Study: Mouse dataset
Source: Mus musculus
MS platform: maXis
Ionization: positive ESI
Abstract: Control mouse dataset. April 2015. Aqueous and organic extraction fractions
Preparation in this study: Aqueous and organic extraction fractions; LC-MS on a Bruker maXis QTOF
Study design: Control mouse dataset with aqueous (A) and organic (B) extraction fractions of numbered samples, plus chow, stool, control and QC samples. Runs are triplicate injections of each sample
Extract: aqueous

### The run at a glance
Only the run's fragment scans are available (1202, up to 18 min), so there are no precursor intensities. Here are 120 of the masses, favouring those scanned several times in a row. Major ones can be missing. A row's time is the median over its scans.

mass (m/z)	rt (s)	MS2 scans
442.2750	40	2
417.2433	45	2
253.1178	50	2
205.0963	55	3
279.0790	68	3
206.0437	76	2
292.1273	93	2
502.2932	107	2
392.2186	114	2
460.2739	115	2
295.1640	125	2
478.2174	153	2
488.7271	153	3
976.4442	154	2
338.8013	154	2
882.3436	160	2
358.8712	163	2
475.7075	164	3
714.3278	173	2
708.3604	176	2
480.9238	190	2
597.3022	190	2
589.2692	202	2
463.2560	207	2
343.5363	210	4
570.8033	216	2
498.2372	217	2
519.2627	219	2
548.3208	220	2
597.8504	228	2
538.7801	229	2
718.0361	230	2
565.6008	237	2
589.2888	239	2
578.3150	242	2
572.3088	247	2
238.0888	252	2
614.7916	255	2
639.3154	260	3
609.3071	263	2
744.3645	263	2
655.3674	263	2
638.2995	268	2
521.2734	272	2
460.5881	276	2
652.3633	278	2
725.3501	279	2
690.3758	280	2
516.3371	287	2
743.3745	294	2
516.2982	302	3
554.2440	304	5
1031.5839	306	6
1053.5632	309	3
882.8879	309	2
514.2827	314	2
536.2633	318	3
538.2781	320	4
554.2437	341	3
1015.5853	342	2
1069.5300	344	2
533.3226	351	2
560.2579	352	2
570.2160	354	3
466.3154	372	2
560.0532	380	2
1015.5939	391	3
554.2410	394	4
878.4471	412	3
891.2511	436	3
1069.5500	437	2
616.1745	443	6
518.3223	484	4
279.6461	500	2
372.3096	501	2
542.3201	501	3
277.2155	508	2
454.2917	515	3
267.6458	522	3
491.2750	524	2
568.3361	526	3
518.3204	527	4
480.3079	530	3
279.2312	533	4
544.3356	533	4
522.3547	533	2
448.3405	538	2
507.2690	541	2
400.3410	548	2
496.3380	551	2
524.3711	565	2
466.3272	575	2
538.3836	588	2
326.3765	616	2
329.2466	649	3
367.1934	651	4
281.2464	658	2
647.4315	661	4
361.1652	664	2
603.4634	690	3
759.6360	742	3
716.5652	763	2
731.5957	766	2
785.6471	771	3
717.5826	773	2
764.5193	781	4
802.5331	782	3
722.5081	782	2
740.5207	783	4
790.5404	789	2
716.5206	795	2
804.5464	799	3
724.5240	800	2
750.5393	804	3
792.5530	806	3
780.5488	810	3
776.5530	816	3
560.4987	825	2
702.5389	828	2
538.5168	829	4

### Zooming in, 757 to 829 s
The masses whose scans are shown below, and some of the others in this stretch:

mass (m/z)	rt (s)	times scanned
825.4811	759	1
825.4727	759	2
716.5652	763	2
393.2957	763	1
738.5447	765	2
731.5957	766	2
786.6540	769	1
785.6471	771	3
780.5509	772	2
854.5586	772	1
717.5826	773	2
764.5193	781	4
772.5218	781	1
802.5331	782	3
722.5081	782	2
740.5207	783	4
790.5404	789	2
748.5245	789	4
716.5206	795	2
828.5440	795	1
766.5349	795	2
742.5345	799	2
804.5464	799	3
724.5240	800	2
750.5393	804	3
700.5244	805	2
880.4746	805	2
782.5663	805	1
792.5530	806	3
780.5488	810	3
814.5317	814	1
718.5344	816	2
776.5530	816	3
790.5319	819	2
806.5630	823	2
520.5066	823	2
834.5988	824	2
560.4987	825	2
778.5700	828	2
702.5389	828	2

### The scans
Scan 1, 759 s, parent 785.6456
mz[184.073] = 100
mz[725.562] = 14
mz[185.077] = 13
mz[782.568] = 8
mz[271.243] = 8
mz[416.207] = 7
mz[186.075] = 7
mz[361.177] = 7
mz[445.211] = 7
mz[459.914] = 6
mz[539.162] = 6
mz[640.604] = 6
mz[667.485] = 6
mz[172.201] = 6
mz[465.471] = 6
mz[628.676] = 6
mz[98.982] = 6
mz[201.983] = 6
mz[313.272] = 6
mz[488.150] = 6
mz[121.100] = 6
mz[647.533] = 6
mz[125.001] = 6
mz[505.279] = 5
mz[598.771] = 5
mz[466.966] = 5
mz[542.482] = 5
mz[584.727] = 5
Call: Fragments are those of a sphingomyelin. Mass fits SM 40:2;O2, C45H89N2O6P, as [M+H]+. Sum composition; the individual chains are not resolved.
Assigned peaks:
  647.533 = C37H76O6P+ loss of C8H14N2
  640.604 = C43H78NO2+
  628.676 = C44H86N+ loss of CH4NO6P
  313.272 = C19H37O3+
  271.243 = C20H31+
  184.073 = C5H15NO4P+
  125.001 = C2H6O4P+
  121.100 = C9H13+

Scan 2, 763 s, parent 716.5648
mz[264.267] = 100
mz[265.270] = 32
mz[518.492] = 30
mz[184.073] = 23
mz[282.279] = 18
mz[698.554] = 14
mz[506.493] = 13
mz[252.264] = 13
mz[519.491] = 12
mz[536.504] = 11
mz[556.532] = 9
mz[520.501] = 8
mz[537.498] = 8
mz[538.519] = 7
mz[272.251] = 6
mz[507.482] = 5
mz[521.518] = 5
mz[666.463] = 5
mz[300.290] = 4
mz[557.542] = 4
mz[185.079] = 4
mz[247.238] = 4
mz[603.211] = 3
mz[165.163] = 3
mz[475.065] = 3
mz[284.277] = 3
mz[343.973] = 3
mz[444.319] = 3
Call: A weak lead: HexCer 34:1;O3, C40H77NO9, [M+H]+.
Assigned peaks:
  698.554 = C40H76NO8+ loss of H2O
  556.532 = C34H70NO4+ loss of C6H8O5
  538.519 = C34H68NO3+ loss of C6H10O6
  537.498 = C38H65O+
  536.504 = C34H66NO3+ loss of C6H12O6
  519.491 = C38H63+
  518.492 = C34H64NO2+ loss of C6H14O7
  506.493 = C33H64NO2+
  300.290 = C18H38NO2+
  282.279 = C18H36NO+
  264.267 = C18H34N+

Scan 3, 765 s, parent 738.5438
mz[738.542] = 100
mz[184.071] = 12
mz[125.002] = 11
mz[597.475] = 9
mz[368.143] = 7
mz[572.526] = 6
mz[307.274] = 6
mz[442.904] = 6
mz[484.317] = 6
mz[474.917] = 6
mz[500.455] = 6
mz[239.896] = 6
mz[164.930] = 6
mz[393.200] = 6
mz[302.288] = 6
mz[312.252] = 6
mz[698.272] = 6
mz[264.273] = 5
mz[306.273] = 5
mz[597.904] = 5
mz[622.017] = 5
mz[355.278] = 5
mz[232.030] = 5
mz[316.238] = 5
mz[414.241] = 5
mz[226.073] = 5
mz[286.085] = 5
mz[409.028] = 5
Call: Elutes with scan 2, and together they fit one molecule, C40H77NO9, as [M+H]+ there and [M+Na]+ here. Without that clue: [M+H]+ of PC O-34:5, C42H76NO7P (rule-based lipid annotation). Sum composition; the individual chains are not resolved.
Assigned peaks:
  738.542 = precursor
  484.317 = C26H47NO5P+
  414.241 = C21H37NO5P+
  393.200 = C18H34O7P+
  312.252 = C18H34NO3+

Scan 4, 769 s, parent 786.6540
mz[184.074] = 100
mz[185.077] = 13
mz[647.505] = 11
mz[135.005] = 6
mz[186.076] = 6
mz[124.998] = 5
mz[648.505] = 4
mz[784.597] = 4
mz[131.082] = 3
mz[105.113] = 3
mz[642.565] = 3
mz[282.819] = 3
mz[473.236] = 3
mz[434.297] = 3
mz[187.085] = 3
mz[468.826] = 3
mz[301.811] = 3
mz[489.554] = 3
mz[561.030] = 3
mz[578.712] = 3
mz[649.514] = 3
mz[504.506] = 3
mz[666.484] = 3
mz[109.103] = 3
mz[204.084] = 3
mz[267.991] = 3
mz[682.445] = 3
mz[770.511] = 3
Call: Probably SM 40:2;O2, C45H89N2O6P, as [M+H]+. What was isolated is the M+1 isotope of that ion.

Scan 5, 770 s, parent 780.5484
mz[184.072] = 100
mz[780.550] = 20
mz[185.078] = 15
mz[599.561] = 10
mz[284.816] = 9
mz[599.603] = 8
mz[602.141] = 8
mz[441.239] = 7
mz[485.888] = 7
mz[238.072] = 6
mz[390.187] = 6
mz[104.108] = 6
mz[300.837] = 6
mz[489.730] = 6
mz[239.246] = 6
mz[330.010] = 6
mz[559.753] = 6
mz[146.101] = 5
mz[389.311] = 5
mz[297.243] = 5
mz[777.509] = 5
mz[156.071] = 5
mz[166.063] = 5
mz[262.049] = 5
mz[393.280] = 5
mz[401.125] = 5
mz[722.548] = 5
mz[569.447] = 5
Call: Lipid: PC 36:5 (C44H78NO8P, [M+H]+). Sum composition; the individual chains are not resolved.
Assigned peaks:
  780.550 = precursor
  441.239 = C23H38O6P+
  238.072 = C11H12NO5+
  184.072 = C5H15NO4P+
  166.063 = C5H13NO3P+
  104.108 = C5H14NO+

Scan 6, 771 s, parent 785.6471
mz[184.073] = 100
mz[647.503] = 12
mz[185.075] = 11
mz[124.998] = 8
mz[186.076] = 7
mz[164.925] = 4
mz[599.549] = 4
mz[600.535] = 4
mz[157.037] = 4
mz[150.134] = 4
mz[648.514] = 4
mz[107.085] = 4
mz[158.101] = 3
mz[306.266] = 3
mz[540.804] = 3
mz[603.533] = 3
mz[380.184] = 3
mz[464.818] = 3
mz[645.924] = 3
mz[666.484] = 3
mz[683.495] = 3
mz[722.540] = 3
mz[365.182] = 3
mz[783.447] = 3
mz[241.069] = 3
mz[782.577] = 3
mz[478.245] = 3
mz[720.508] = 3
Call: Level 3: SM 40:2;O2 | C45H89N2O6P | [M+H]+.
Assigned peaks:
  599.549 = C37H76O3P+ loss of C8H14N2O3
  184.073 = C5H15NO4P+

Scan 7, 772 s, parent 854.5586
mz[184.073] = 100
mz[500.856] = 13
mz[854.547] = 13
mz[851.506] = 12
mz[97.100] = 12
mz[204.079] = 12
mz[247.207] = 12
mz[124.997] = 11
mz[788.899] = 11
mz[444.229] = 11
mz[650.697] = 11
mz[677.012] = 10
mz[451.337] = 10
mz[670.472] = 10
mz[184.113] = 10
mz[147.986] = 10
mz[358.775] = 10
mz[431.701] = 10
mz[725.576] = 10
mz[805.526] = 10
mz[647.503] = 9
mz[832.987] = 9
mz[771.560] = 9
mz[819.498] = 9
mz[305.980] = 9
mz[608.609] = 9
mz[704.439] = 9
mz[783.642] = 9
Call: Ion formula probably C50H81NO8P+. Class: Glycerophospholipids. A better scan would help confirm this.
Assigned peaks:
  184.113 = C13H14N+
  184.073 = C5H15NO4P+
  97.100 = C7H13+

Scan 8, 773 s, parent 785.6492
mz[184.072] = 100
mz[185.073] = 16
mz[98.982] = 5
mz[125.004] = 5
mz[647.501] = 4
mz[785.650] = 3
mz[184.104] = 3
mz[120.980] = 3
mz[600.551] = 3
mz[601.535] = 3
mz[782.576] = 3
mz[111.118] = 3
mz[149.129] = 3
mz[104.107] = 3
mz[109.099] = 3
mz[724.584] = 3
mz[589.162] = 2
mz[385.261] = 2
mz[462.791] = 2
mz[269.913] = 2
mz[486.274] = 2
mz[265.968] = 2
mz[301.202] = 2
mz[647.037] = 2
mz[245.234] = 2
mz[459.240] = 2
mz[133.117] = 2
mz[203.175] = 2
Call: SM 40:2;O2, C45H89N2O6P, [M+H]+; sphingomyelin by its class-specific fragments.
Assigned peaks:
  785.650 = precursor
  184.072 = C5H15NO4P+

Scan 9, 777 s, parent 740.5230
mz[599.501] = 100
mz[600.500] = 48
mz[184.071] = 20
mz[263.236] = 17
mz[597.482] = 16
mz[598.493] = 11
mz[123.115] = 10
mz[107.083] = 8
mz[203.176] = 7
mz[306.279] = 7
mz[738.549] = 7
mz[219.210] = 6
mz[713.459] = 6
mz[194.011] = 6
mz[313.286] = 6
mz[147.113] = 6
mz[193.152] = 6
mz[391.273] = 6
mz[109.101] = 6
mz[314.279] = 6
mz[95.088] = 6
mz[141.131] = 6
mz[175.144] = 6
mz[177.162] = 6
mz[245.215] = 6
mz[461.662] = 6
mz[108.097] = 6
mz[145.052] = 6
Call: The ion is C41H75NO8P+.
Assigned peaks:
  599.501 = C39H67O4+ loss of C2H8NO4P
  598.493 = C35H69NO4P+ loss of C6H6O4
  313.286 = C23H37+
  306.279 = C20H36NO+
  263.236 = C18H31O+
  219.210 = C16H27+
  184.071 = C5H15NO4P+
  177.162 = C13H21+
  109.101 = C8H13+

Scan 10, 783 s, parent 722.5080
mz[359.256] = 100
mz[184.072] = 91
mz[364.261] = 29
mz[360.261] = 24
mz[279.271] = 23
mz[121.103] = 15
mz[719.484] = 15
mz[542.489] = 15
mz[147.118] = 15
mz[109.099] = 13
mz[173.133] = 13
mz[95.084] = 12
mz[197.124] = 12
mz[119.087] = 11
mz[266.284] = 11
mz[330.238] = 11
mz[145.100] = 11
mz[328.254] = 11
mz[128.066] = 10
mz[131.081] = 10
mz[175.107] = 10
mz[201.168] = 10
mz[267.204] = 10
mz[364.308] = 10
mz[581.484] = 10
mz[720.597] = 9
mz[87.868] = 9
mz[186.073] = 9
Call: The ion is C41H73NO7P+. Class: Glycerophospholipids.
Assigned peaks:
  542.489 = C36H64NO2+ loss of C5H9O5P
  359.256 = C23H35O3+
  266.284 = C18H36N+
  184.072 = C5H15NO4P+
  173.133 = C13H17+
  147.118 = C11H15+
  145.100 = C11H13+
  95.084 = C7H11+

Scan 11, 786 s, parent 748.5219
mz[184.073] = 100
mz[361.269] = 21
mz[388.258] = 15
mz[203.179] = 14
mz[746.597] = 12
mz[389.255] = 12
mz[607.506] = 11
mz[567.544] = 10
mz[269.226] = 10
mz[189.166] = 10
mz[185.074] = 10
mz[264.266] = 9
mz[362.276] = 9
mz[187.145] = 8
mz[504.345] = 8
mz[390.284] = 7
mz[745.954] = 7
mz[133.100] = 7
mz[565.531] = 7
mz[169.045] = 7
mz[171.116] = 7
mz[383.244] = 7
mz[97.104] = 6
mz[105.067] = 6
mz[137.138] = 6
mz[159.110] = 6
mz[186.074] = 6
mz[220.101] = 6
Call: Ion formula probably C43H75NO7P+. Class: Glycerophospholipids.
Assigned peaks:
  607.506 = C41H67O3+ loss of C2H8NO4P
  567.544 = C40H71O+ loss of C3H4NO6P
  565.531 = C40H69O+ loss of C3H6NO6P
  504.345 = C26H51NO6P+
  388.258 = C20H39NO4P+
  361.269 = C23H37O3+
  269.226 = C20H29+
  264.266 = C18H34N+
  203.179 = C15H23+
  186.074 = C8H12NO4+
  184.073 = C5H15NO4P+
  171.116 = C13H15+
  133.100 = C10H13+

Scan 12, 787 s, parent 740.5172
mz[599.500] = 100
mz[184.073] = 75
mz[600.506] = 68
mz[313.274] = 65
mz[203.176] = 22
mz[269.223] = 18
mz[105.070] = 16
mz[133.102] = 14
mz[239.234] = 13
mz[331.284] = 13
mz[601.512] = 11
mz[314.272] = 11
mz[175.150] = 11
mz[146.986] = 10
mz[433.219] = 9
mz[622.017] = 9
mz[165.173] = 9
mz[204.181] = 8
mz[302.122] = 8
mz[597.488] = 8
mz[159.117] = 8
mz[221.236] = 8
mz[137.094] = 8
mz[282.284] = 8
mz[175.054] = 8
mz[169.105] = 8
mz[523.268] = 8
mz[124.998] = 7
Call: The ion is C41H75NO8P+. Class: Glycerophospholipids.
Assigned peaks:
  600.506 = C35H71NO4P+ loss of C6H4O4
  599.500 = C39H67O4+ loss of C2H8NO4P
  331.284 = C19H39O4+
  313.274 = C19H37O3+
  239.234 = C16H31O+
  159.117 = C12H15+
  133.102 = C10H13+
  124.998 = C2H6O4P+
  105.070 = C8H9+

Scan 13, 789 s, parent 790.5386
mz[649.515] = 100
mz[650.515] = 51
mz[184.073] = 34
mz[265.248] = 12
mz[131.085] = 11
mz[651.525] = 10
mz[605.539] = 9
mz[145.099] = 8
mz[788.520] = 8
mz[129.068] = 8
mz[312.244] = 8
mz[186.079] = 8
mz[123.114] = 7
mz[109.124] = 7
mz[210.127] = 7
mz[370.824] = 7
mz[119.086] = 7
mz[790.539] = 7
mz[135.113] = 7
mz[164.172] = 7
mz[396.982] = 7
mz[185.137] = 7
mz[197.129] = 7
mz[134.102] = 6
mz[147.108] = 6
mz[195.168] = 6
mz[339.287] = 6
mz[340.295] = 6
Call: The ion is C45H77NO8P+.

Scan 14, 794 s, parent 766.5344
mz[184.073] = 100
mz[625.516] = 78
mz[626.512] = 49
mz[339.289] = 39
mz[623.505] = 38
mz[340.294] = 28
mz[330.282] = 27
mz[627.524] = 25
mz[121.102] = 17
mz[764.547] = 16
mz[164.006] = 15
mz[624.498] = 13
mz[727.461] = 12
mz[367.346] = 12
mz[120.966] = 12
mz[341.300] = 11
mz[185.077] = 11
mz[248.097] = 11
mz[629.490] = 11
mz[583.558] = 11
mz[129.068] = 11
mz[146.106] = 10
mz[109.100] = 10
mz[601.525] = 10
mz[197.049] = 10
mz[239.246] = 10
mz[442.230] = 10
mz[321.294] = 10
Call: The ion is C43H77NO8P+.
Assigned peaks:
  629.490 = C36H70O6P+ loss of C7H7NO2
  625.516 = C41H69O4+ loss of C2H8NO4P
  623.505 = C41H67O4+
  442.230 = C22H37NO6P+
  339.289 = C21H39O3+
  184.073 = C5H15NO4P+
  129.068 = C10H9+
  121.102 = C9H13+
  109.100 = C8H13+

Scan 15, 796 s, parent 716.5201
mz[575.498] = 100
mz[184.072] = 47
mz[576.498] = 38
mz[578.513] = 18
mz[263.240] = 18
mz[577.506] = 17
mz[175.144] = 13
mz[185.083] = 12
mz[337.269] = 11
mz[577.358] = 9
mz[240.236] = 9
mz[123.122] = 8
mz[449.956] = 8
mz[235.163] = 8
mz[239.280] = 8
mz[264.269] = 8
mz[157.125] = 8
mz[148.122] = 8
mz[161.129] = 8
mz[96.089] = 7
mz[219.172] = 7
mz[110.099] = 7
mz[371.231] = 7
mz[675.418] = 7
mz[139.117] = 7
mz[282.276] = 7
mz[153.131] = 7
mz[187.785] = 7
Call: The ion is C39H75NO8P+. Class: Glycerophospholipids.
Assigned peaks:
  578.513 = C36H68NO4+ loss of C3H7O4P
  576.498 = C36H66NO4+ loss of C3H9O4P
  575.498 = C37H67O4+ loss of C2H8NO4P
  371.231 = C20H36O4P+
  282.276 = C18H36NO+
  264.269 = C18H34N+
  219.172 = C15H23O+
  184.072 = C5H15NO4P+

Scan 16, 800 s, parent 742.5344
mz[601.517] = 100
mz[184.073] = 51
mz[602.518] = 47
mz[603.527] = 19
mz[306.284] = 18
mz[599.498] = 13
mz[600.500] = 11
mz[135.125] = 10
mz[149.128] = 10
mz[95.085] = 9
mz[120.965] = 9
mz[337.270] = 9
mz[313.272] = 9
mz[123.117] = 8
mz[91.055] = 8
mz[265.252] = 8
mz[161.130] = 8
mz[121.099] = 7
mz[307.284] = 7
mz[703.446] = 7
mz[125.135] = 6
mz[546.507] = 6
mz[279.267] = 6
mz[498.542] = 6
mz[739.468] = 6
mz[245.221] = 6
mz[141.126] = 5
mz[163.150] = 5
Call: The ion is C41H77NO8P+.
Assigned peaks:
  601.517 = C39H69O4+ loss of C2H8NO4P
  546.507 = C32H68NO5+ loss of C9H9O3P
  337.270 = C21H37O3+
  313.272 = C19H37O3+
  279.267 = C19H35O+
  265.252 = C18H33O+
  184.073 = C5H15NO4P+
  141.126 = C9H17O+
  123.117 = C9H15+
  121.099 = C9H13+
  95.085 = C7H11+
  91.055 = C7H7+

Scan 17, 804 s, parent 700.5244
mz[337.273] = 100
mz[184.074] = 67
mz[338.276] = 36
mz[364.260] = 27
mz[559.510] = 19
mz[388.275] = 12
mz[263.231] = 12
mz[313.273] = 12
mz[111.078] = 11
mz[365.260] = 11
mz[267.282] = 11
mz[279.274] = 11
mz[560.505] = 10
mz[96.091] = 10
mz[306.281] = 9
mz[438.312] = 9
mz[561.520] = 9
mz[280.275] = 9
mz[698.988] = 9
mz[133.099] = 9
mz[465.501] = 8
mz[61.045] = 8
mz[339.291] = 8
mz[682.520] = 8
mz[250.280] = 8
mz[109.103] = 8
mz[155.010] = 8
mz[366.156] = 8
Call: The ion is C39H75NO7P+. Class: Glycerophospholipids.
Assigned peaks:
  682.520 = C39H73NO6P+ loss of H2O
  561.520 = C37H69O3+ loss of C2H6NO4P
  560.505 = C36H66NO3+ loss of C3H9O4P
  559.510 = C37H67O3+ loss of C2H8NO4P
  465.501 = C32H65O+
  438.312 = C25H45NO3P+
  337.273 = C21H37O3+
  313.273 = C19H37O3+
  306.281 = C20H36NO+
  155.010 = C3H8O5P+

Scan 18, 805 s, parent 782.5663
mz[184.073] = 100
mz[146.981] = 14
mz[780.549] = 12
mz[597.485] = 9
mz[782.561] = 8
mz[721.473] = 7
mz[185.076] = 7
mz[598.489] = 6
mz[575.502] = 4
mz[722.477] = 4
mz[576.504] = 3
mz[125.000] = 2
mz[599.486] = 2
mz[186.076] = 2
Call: Ion formula probably C44H81NO8P+.
Assigned peaks:
  782.561 = precursor
  598.489 = C35H69NO4P+ loss of C9H12O4
  575.502 = C37H67O4+
  184.073 = C5H15NO4P+

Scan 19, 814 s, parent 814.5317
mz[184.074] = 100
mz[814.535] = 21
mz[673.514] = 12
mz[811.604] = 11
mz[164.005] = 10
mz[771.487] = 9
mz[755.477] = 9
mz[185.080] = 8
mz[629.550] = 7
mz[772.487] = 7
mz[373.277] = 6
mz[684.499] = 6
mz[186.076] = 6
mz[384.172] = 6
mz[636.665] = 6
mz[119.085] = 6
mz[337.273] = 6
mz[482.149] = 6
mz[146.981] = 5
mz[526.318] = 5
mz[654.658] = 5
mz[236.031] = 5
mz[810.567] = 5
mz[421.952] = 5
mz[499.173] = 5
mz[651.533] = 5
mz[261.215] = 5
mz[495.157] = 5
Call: Ion formula probably C47H77NO8P+. A better scan would help confirm this.
Assigned peaks:
  814.535 = precursor
  772.487 = C44H71NO8P+ loss of C3H6
  771.487 = C45H72O8P+ loss of C2H5N
  651.533 = C43H71O4+ loss of C4H6NO4P
  629.550 = C41H73O4+ loss of C6H4NO4P
  337.273 = C21H37O3+
  236.031 = C7H11NO6P+
  119.085 = C9H11+

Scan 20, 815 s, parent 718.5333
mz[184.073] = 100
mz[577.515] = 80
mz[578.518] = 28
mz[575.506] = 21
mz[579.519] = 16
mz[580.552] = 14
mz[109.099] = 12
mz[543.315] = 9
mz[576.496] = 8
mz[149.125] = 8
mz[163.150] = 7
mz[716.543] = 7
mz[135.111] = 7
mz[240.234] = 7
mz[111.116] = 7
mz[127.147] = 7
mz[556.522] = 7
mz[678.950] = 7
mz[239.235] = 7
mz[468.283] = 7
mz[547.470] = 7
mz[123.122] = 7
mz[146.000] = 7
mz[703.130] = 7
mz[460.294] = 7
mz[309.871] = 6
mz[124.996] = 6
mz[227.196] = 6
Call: The ion is C39H77NO8P+.
Assigned peaks:
  577.515 = C37H69O4+ loss of C2H8NO4P
  576.496 = C36H66NO4+
  575.506 = C37H67O4+
  547.470 = C35H63O4+
  239.235 = C16H31O+
  184.073 = C5H15NO4P+
  146.000 = C4H5NO3P+
  127.147 = C9H19+
  111.116 = C8H15+
  109.099 = C8H13+

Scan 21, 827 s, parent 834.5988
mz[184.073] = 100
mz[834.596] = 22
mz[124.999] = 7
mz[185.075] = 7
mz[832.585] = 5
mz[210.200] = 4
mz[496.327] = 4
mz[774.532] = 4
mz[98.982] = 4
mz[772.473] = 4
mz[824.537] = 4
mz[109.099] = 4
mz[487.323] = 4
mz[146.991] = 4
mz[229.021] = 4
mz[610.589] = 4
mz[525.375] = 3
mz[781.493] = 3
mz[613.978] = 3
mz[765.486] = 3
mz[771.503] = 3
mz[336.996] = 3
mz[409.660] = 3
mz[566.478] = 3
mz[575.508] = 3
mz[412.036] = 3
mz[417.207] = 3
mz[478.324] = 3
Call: [M+H]+ of PC 40:6, C48H84NO8P (rule-based lipid annotation).
Assigned peaks:
  834.596 = precursor
  184.073 = C5H15NO4P+
  124.999 = C2H6O4P+

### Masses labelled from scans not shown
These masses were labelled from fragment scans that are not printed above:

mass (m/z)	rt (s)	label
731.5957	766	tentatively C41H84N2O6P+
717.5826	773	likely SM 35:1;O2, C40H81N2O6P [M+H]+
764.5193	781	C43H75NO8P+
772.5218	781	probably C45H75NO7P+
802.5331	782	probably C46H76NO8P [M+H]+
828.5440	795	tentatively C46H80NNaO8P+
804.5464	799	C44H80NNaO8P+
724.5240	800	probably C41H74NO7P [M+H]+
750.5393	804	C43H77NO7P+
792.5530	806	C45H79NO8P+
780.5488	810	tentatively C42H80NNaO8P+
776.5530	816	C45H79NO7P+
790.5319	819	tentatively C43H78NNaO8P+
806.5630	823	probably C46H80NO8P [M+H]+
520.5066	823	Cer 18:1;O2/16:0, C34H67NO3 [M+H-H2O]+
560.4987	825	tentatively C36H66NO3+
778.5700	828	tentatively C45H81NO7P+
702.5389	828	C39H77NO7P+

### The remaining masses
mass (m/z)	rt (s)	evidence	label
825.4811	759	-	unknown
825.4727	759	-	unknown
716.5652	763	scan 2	tentatively HexCer 34:1;O3, C40H77NO9 [M+H]+
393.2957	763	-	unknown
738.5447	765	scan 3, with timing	PC O-34:5, C42H76NO7P [M+H]+, though it may just be [M+Na]+ of the molecule that gives 716.5652 (tentatively HexCer 34:1;O3)
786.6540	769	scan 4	perhaps an isotope peak of C45H90N2O6P+
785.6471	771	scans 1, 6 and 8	SM 40:2;O2, C45H89N2O6P [M+H]+
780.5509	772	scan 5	PC 36:5, C44H78NO8P [M+H]+
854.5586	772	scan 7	tentatively C50H81NO8P+
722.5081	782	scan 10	C41H73NO7P+
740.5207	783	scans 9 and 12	C41H75NO8P+
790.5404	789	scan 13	probably C45H77NO8P+
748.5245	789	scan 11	tentatively C43H75NO7P+
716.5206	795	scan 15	C39H75NO8P+
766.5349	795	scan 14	C43H77NO8P+
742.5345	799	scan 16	C41H77NO8P+
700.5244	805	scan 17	C39H75NO7P+
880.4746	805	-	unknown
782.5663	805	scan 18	tentatively C44H81NO8P+
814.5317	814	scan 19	tentatively C47H77NO8P+
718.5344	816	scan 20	C39H77NO8P+
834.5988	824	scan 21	PC 40:6, C48H84NO8P [M+H]+